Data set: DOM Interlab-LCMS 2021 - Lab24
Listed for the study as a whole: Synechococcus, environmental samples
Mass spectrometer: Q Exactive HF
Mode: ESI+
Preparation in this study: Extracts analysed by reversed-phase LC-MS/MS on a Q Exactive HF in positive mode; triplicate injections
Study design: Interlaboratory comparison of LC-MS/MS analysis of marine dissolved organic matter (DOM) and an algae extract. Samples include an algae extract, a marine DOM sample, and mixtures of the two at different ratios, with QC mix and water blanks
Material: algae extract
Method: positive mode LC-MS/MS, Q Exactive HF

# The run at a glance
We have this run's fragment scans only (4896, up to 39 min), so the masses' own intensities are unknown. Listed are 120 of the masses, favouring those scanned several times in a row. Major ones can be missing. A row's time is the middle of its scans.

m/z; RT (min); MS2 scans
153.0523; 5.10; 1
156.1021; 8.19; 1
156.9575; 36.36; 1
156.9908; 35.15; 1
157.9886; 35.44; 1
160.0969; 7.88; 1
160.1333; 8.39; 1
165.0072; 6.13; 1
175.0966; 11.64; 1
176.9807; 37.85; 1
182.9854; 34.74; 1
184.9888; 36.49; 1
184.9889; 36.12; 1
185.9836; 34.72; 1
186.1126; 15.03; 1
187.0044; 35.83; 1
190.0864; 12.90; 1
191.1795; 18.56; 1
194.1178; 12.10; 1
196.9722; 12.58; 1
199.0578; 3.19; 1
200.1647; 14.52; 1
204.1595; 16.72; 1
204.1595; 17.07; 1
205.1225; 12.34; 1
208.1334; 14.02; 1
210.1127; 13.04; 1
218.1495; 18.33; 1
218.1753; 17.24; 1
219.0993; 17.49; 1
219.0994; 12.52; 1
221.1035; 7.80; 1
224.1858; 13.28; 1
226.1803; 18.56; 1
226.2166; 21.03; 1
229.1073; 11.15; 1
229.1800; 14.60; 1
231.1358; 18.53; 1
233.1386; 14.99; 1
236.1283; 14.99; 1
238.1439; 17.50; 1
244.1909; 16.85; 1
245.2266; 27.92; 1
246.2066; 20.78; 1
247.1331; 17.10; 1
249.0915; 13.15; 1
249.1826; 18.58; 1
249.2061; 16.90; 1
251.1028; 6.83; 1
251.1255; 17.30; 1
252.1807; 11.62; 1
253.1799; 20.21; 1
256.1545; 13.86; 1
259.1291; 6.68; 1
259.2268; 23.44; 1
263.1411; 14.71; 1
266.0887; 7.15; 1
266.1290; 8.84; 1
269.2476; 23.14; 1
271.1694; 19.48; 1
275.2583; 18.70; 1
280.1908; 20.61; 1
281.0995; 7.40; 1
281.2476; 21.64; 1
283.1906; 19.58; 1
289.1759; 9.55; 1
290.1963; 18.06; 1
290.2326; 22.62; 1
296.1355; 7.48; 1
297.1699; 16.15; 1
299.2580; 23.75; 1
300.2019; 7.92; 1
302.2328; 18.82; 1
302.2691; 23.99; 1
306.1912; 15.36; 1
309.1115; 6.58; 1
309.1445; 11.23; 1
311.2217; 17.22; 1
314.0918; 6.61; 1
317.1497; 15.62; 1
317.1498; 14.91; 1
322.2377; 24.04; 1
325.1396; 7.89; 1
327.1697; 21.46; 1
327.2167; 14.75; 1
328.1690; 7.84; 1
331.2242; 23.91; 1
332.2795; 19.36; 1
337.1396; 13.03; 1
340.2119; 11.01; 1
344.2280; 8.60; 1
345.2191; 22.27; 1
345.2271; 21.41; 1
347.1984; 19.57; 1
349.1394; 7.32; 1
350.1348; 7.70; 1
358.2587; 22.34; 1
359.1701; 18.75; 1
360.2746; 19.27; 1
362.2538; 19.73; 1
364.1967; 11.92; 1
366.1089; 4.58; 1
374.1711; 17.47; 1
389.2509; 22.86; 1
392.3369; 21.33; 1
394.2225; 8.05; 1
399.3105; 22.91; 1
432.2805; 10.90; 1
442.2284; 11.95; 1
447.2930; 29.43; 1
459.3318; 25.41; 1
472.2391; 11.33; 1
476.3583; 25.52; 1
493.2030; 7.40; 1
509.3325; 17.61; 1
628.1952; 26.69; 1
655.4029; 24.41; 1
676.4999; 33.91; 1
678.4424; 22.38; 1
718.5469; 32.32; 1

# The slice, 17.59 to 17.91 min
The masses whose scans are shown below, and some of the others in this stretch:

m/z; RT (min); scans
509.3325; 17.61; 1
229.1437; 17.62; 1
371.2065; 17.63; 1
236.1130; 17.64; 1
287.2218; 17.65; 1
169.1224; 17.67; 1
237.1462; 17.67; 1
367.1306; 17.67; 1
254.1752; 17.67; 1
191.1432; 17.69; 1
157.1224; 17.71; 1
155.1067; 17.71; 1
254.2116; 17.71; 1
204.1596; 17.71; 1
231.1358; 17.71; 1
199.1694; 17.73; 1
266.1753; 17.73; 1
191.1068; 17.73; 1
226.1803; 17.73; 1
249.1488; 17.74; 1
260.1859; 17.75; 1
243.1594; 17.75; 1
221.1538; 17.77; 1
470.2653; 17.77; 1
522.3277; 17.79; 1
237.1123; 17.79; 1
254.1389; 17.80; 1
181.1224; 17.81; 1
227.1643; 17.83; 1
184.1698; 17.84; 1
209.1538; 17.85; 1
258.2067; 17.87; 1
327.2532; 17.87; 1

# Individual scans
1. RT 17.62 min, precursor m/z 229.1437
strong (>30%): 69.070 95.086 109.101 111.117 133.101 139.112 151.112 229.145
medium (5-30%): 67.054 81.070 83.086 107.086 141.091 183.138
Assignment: C12H21O4+; most likely C12H20O4 as [M+H]+. No structure assigned.
Peak formulas, by exact mass: 229.145 C12H21O4+ precursor | 183.138 C11H19O2+ | 151.112 C10H15O+ | 141.091 C8H13O2+ | 139.112 C9H15O+ | 133.101 C10H13+ | 111.117 C8H15+ | 109.101 C8H13+ | 107.086 C8H11+ | 95.086 C7H11+ | 83.086 C6H11+ | 81.070 C6H9+ | 69.070 C5H9+ | 67.054 C5H7+

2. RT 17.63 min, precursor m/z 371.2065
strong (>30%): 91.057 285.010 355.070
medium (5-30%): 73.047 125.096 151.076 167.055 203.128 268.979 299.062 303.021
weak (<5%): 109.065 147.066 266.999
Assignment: Reads as siloxane background ion.

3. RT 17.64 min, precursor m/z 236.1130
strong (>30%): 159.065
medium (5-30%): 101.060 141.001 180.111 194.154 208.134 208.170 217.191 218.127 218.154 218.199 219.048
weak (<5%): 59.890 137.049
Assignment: Best ion formula, uncertain: C9H18NO6+.
Chance of each structure for C9H14O6 [M+NH4]+: triacetin, CC(=O)OCC(COC(C)=O)OC(C)=O: 34% | other: 66%
Peak formulas, by exact mass: 159.065 C7H11O4+ | 101.060 C5H9O2+

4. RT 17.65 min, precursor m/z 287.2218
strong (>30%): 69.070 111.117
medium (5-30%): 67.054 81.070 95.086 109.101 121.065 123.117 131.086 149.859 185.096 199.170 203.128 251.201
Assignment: C16H30O4, seen as [M+H]+; assigned to 2,2,4-Trimethyl-1,3-pentadienol diisobutyrate, CC(C)C(=O)OCC(C)(C)C(OC(=O)C(C)C)C(C)C. Likely class: Carboxylic acids and derivatives.
Chance of each structure for C16H30O4 [M+H]+: 2,2,4-Trimethyl-1,3-pentadienol diisobutyrate, CC(C)C(=O)OCC(C)(C)C(OC(=O)C(C)C)C(C)C: 93% | other: 7%
Peak formulas, by exact mass: 251.201 C16H27O2+ | 203.128 C10H19O4+ | 199.170 C12H23O2+ | 131.086 C10H11+ | 123.117 C9H15+ | 121.065 C8H9O+ | 111.117 C8H15+ | 109.101 C8H13+ | 95.086 C7H11+ | 81.070 C6H9+ | 69.070 C5H9+ | 67.054 C5H7+

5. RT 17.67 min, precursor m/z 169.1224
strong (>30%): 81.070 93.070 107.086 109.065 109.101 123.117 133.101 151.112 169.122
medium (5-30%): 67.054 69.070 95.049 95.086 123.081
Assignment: Ion formula C10H17O2+; adduct and structure open.
Peak formulas, by exact mass: 169.122 C10H17O2+ precursor | 151.112 C10H15O+ | 133.101 C10H13+ | 123.117 C9H15+ | 123.081 C8H11O+ | 109.101 C8H13+ | 109.065 C7H9O+ | 107.086 C8H11+ | 95.086 C7H11+ | 95.049 C6H7O+ | 93.070 C7H9+ | 81.070 C6H9+ | 69.070 C5H9+ | 67.054 C5H7+

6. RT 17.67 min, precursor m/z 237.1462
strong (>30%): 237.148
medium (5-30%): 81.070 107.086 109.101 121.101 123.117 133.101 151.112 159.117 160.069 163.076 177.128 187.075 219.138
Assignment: C12H22NaO3+; most likely C12H22O3 as [M+Na]+. No structure assigned. This ion alone may not settle the call.
Peak formulas, by exact mass: 237.148 C12H22NaO3+ precursor | 177.128 C12H17O+ | 159.117 C12H15+ | 151.112 C10H15O+ | 133.101 C10H13+ | 123.117 C9H15+ | 109.101 C8H13+ | 107.086 C8H11+ | 81.070 C6H9+

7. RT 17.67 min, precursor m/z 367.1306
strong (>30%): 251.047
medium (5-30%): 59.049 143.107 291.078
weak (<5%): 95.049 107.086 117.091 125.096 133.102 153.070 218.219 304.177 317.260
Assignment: C18H24O6P+; most likely C18H23O6P as [M+H]+. No structure assigned. Likely class: Organic phosphoric acids and derivatives.
Peak formulas, by exact mass: 291.078 C15H16O4P+ | 251.047 C12H12O4P+ | 143.107 C8H15O2+ | 117.091 C6H13O2+ | 59.049 C3H7O+

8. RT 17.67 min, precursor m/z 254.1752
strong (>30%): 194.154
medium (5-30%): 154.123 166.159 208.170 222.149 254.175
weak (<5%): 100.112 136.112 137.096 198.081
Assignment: Ion formula C14H24NO3+; adduct and structure open.
Peak formulas, by exact mass: 254.175 C14H24NO3+ precursor | 222.149 C13H20NO2+ | 208.170 C13H22NO+ | 194.154 C12H20NO+ | 166.159 C11H20N+ | 154.123 C9H16NO+

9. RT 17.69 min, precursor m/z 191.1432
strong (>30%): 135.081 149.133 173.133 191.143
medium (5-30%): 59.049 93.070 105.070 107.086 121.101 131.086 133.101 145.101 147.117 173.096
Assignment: Ion formula C13H19O+; adduct and structure open.
Peak formulas, by exact mass: 191.143 C13H19O+ precursor | 173.133 C13H17+ | 149.133 C11H17+ | 147.117 C11H15+ | 145.101 C11H13+ | 135.081 C9H11O+ | 133.101 C10H13+ | 131.086 C10H11+ | 107.086 C8H11+ | 105.070 C8H9+ | 93.070 C7H9+ | 59.049 C3H7O+

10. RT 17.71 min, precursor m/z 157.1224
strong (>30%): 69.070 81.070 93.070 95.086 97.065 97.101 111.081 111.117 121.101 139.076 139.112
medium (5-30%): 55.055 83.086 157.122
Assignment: C9H17O2+; most likely C9H16O2 as [M+H]+. No structure assigned. Likely class: Lactones.
Chance of each structure for C9H16O2 [M+H]+: Delta-nonalactone, CCCCC1CCCC(=O)O1: 10% | Allyl hexanoate, C=CCOC(=O)CCCCC: 8% | Hept-trans-2-en-1-yl acetate, CCCCC=CCOC(C)=O: 6% | 8-ethyloxocan-2-one, CCC1CCCCCC(=O)O1: 6% | -Nonanolactone, CCCCCC1CCC(=O)O1: 5% | other: 65%
Peak formulas, by exact mass: 157.122 C9H17O2+ precursor | 139.112 C9H15O+ | 111.117 C8H15+ | 111.081 C7H11O+ | 97.101 C7H13+ | 97.065 C6H9O+ | 95.086 C7H11+ | 93.070 C7H9+ | 83.086 C6H11+ | 81.070 C6H9+ | 69.070 C5H9+ | 55.055 C4H7+

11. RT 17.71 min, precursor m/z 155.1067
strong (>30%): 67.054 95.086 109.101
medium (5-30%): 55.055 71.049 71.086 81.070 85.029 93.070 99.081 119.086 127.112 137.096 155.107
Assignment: Ion formula C9H15O2+; adduct and structure open.
Peak formulas, by exact mass: 155.107 C9H15O2+ precursor | 137.096 C9H13O+ | 127.112 C8H15O+ | 119.086 C9H11+ | 109.101 C8H13+ | 99.081 C6H11O+ | 95.086 C7H11+ | 93.070 C7H9+ | 85.029 C4H5O2+ | 81.070 C6H9+ | 71.086 C5H11+ | 71.049 C4H7O+ | 67.054 C5H7+ | 55.055 C4H7+

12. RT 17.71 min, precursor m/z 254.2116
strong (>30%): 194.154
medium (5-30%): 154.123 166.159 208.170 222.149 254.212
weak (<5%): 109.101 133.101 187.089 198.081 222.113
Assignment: Ion formula C15H28NO2+; adduct and structure open.
Peak formulas, by exact mass: 254.212 C15H28NO2+ precursor | 208.170 C13H22NO+ | 194.154 C12H20NO+ | 166.159 C11H20N+ | 154.123 C9H16NO+

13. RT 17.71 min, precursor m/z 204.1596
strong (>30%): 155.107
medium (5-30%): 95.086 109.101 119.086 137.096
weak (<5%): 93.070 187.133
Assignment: Ion formula C10H22NO3+; adduct and structure open.
Peak formulas, by exact mass: 155.107 C9H15O2+ | 137.096 C9H13O+ | 119.086 C9H11+ | 109.101 C8H13+ | 95.086 C7H11+

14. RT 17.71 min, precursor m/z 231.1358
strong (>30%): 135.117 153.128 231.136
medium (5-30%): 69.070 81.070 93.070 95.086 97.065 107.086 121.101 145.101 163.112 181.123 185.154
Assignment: C13H20NaO2+; most likely C13H20O2 as [M+Na]+. No structure assigned. This ion alone may not settle the call.
Peak formulas, by exact mass: 231.136 C13H20NaO2+ precursor | 181.123 C11H17O2+ | 163.112 C11H15O+ | 153.128 C10H17O+ | 145.101 C11H13+ | 135.117 C10H15+ | 107.086 C8H11+ | 97.065 C6H9O+ | 95.086 C7H11+ | 93.070 C7H9+ | 81.070 C6H9+ | 69.070 C5H9+

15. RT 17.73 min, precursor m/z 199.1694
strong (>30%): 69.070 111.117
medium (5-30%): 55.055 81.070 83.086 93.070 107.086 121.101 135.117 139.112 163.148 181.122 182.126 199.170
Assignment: C12H23O2+; most likely C12H22O2 as [M+H]+. No structure assigned.
Chance of each structure for C12H22O2 [M+H]+: 5-Dodecanolide, CCCCCCCC1CCCC(=O)O1: 15% | [(Z)-oct-4-enyl] 2-methylpropanoate, CCCC=CCCCOC(=O)C(C)C: 6% | other: 79%
Peak formulas, by exact mass: 199.170 C12H23O2+ precursor | 163.148 C12H19+ | 139.112 C9H15O+ | 135.117 C10H15+ | 111.117 C8H15+ | 107.086 C8H11+ | 93.070 C7H9+ | 83.086 C6H11+ | 81.070 C6H9+ | 69.070 C5H9+ | 55.055 C4H7+

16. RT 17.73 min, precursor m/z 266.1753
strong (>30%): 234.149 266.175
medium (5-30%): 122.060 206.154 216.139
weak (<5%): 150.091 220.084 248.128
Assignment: Ion formula C15H24NO3+; adduct and structure open.
Peak formulas, by exact mass: 266.175 C15H24NO3+ precursor | 234.149 C14H20NO2+ | 216.139 C14H18NO+ | 206.154 C13H20NO+ | 122.060 C7H8NO+

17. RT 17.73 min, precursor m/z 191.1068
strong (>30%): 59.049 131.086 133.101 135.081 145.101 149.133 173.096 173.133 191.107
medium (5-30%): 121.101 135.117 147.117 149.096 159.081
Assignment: Ion formula C12H15O2+; adduct and structure open.
Peak formulas, by exact mass: 191.107 C12H15O2+ precursor | 173.096 C12H13O+ | 159.081 C11H11O+ | 149.096 C10H13O+ | 147.117 C11H15+ | 145.101 C11H13+ | 135.117 C10H15+ | 135.081 C9H11O+ | 133.101 C10H13+ | 131.086 C10H11+ | 59.049 C3H7O+

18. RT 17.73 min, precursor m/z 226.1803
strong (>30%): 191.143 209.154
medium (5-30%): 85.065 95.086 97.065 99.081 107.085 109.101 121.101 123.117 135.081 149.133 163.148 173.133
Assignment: Comes out with scan 14, and together they fit one molecule, C13H20O2, as [M+Na]+ there and [M+NH4]+ here. So this ion is probably C13H24NO2+.
Peak formulas, by exact mass: 209.154 C13H21O2+ | 191.143 C13H19O+ | 173.133 C13H17+ | 163.148 C12H19+ | 149.133 C11H17+ | 123.117 C9H15+ | 109.101 C8H13+ | 107.085 C8H11+ | 99.081 C6H11O+ | 97.065 C6H9O+ | 95.086 C7H11+ | 85.065 C5H9O+

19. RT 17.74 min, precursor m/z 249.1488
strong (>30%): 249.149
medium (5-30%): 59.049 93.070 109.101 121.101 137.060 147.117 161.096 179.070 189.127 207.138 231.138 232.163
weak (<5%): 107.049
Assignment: Ion formula C15H21O3+; adduct and structure open.
Peak formulas, by exact mass: 249.149 C15H21O3+ precursor | 231.138 C15H19O2+ | 207.138 C13H19O2+ | 189.127 C13H17O+ | 179.070 C10H11O3+ | 161.096 C11H13O+ | 147.117 C11H15+ | 137.060 C8H9O2+ | 109.101 C8H13+ | 107.049 C7H7O+ | 93.070 C7H9+ | 59.049 C3H7O+

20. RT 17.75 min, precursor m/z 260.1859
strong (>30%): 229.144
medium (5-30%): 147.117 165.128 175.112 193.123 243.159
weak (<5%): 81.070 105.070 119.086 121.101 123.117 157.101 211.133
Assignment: Ion formula C13H26NO4+; adduct and structure open.
Peak formulas, by exact mass: 243.159 C13H23O4+ | 229.144 C12H21O4+ | 193.123 C12H17O2+ | 175.112 C12H15O+ | 165.128 C11H17O+ | 147.117 C11H15+

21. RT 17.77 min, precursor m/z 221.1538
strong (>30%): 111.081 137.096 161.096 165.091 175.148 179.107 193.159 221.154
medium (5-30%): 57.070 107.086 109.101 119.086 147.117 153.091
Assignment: Ion formula C14H21O2+; adduct and structure open.
Peak formulas, by exact mass: 221.154 C14H21O2+ precursor | 193.159 C13H21O+ | 179.107 C11H15O2+ | 175.148 C13H19+ | 165.091 C10H13O2+ | 161.096 C11H13O+ | 153.091 C9H13O2+ | 147.117 C11H15+ | 137.096 C9H13O+ | 119.086 C9H11+ | 111.081 C7H11O+ | 109.101 C8H13+ | 107.086 C8H11+ | 57.070 C4H9+

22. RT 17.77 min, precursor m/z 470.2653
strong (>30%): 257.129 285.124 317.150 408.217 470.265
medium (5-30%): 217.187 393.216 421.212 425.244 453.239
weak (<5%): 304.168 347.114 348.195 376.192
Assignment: Ion formula C26H36N3O5+; adduct and structure open.
Peak formulas, by exact mass: 470.265 C26H36N3O5+ precursor | 453.239 C26H33N2O5+ | 425.244 C25H33N2O4+ | 421.212 C25H29N2O4+ | 408.217 C25H30NO4+ | 317.150 C17H21N2O4+ | 285.124 C16H17N2O3+ | 257.129 C15H17N2O2+

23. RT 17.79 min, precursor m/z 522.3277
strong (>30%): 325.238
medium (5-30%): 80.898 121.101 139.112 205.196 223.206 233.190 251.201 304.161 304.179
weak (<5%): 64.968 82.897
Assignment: C25H48NO10+; most likely C25H44O10 as [M+NH4]+. No structure assigned.
Peak formulas, by exact mass: 325.238 C19H33O4+ | 251.201 C16H27O2+ | 233.190 C16H25O+ | 223.206 C15H27O+ | 205.196 C15H25+ | 139.112 C9H15O+

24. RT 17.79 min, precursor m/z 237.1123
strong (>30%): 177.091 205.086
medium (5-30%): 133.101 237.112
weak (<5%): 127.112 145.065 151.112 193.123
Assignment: Ion formula C13H17O4+; adduct and structure open.
Peak formulas, by exact mass: 237.112 C13H17O4+ precursor | 205.086 C12H13O3+ | 177.091 C11H13O2+ | 145.065 C10H9O+ | 133.101 C10H13+

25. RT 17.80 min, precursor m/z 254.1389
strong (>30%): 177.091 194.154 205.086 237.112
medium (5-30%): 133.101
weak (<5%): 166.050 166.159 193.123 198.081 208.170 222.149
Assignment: Ion formula C13H20NO4+; adduct and structure open.
Peak formulas, by exact mass: 237.112 C13H17O4+ | 205.086 C12H13O3+ | 193.123 C12H17O2+ | 177.091 C11H13O2+ | 133.101 C10H13+

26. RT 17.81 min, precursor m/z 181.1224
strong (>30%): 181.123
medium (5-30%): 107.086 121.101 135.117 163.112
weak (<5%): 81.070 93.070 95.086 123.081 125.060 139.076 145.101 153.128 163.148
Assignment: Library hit: Dihydroactinidiolide; C11H16O2; [M+H]+; C1=C2C(C)(C)CCCC2(C)OC1=O.
Peak formulas, by exact mass: 181.123 C11H17O2+ precursor | 163.112 C11H15O+ | 153.128 C10H17O+ | 145.101 C11H13+ | 139.076 C8H11O2+ | 135.117 C10H15+ | 125.060 C7H9O2+ | 123.081 C8H11O+ | 107.086 C8H11+ | 95.086 C7H11+ | 93.070 C7H9+ | 81.070 C6H9+

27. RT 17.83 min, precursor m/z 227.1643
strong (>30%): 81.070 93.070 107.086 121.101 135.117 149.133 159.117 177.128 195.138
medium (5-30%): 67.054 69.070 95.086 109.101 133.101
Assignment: C13H23O3+; most likely C13H22O3 as [M+H]+. No structure assigned.
Chance of each structure for C13H22O3 [M+H]+: Methyl dihydrojasmonate, CCCCCC1C(=O)CCC1CC(=O)OC: 21% | other: 79%
Peak formulas, by exact mass: 195.138 C12H19O2+ | 177.128 C12H17O+ | 159.117 C12H15+ | 149.133 C11H17+ | 135.117 C10H15+ | 133.101 C10H13+ | 109.101 C8H13+ | 107.086 C8H11+ | 95.086 C7H11+ | 93.070 C7H9+ | 81.070 C6H9+ | 69.070 C5H9+ | 67.054 C5H7+

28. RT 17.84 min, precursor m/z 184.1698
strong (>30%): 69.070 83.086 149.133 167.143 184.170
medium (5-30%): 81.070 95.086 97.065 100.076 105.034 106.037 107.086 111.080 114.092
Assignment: Ion formula C11H22NO+; adduct and structure open.
Chance of each structure for C11H23NO2 [M+H-H2O]+: 3-hydroxyundecanamide, CCCCCCCCC(O)CC(N)=O: 23% | other: 77%
Peak formulas, by exact mass: 184.170 C11H22NO+ precursor | 167.143 C11H19O+ | 149.133 C11H17+ | 114.092 C6H12NO+ | 111.080 C7H11O+ | 107.086 C8H11+ | 100.076 C5H10NO+ | 97.065 C6H9O+ | 95.086 C7H11+ | 83.086 C6H11+ | 81.070 C6H9+ | 69.070 C5H9+

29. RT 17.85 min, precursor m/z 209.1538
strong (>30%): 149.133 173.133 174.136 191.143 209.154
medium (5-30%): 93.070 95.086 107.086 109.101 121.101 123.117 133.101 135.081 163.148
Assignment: Ion formula C13H21O2+; adduct and structure open.
Chance of each structure for C13H20O2 [M+H]+: CC(=O)C=CC12OC1(C)CCCC2(C)C: 11% | 3,3,5-trimethyl-4-[(E)-3-oxobut-1-enyl]cyclohexan-1-one, CC(=O)C=CC1C(C)CC(=O)CC1(C)C: 3% | other: 86%
Peak formulas, by exact mass: 209.154 C13H21O2+ precursor | 191.143 C13H19O+ | 173.133 C13H17+ | 163.148 C12H19+ | 149.133 C11H17+ | 135.081 C9H11O+ | 133.101 C10H13+ | 123.117 C9H15+ | 109.101 C8H13+ | 107.086 C8H11+ | 95.086 C7H11+ | 93.070 C7H9+

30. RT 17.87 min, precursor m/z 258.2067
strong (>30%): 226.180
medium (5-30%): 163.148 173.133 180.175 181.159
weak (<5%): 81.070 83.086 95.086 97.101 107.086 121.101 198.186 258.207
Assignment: Ion formula C14H28NO3+; adduct and structure open. Likely class: Fatty Acyls.
Peak formulas, by exact mass: 258.207 C14H28NO3+ precursor | 226.180 C13H24NO2+ | 181.159 C12H21O+ | 180.175 C12H22N+ | 173.133 C13H17+ | 163.148 C12H19+ | 107.086 C8H11+

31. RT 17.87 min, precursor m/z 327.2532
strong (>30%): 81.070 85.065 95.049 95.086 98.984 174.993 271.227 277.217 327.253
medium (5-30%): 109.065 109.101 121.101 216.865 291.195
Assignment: Best ion formula, uncertain: C19H35O4+.
Peak formulas, by exact mass: 327.253 C19H35O4+ precursor | 277.217 C18H29O2+ | 271.227 C16H31O3+ | 109.101 C8H13+ | 109.065 C7H9O+ | 95.086 C7H11+ | 95.049 C6H7O+ | 85.065 C5H9O+ | 81.070 C6H9+

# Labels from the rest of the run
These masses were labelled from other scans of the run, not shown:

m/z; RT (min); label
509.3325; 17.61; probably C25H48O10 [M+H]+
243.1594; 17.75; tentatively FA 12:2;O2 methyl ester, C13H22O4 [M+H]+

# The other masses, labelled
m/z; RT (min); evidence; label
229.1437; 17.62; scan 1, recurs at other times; probably C12H20O4 [M+H]+ (perhaps background, or a peak's tail)
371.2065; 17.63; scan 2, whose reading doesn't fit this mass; unknown
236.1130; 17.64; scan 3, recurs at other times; tentatively C9H18NO6+ (perhaps background, or a peak's tail)
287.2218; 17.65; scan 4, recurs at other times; 2,2,4-Trimethyl-1,3-pentadienol diisobutyrate, C16H30O4 [M+H]+, usually a lab contaminant (perhaps background, or a peak's tail)
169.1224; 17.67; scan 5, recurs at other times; C10H17O2+ (perhaps background, or a peak's tail)
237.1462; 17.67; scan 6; probably C12H22O3 [M+Na]+
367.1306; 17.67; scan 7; probably C18H23O6P [M+H]+
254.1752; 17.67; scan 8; C14H24NO3+
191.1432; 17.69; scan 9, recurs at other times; C13H19O+ (perhaps background, or a peak's tail)
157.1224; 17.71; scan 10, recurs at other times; probably C9H16O2 [M+H]+ (perhaps background, or a peak's tail)
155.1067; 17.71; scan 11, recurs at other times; C9H15O2+ (perhaps background, or a peak's tail)
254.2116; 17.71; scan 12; C15H28NO2+
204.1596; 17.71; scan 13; C10H22NO3+
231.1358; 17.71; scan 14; probably C13H20O2 [M+Na]+
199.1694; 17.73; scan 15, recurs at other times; probably C12H22O2 [M+H]+ (perhaps background, or a peak's tail)
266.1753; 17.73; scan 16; C15H24NO3+
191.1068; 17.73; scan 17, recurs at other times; C12H15O2+ (perhaps background, or a peak's tail)
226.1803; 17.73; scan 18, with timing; probably [M+NH4]+ of the molecule that gives 231.1358 (C13H20O2)
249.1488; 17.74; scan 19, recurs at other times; C15H21O3+ (perhaps background, or a peak's tail)
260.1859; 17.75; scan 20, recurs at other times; C13H26NO4+ (perhaps background, or a peak's tail)
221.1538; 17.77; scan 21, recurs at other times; C14H21O2+ (perhaps background, or a peak's tail)
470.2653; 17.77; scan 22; C26H36N3O5+
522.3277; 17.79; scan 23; probably C25H44O10 [M+NH4]+
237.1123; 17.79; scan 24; C13H17O4+
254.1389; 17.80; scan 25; C13H20NO4+
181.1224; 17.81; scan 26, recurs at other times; putatively Dihydroactinidiolide, C11H16O2 [M+H]+ (perhaps background, or a peak's tail)
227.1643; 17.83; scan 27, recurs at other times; probably C13H22O3 [M+H]+ (perhaps background, or a peak's tail)
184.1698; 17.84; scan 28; C11H22NO+
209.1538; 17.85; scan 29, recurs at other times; C13H21O2+ (perhaps background, or a peak's tail)
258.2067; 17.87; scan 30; C14H28NO3+
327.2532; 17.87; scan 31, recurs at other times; tentatively C19H35O4+ (perhaps background, or a peak's tail)

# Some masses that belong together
- At 17.71 min, 2 masses probably come from one molecule, C13H20O2: 231.1358 [M+Na]+ and 226.1803 [M+NH4]+.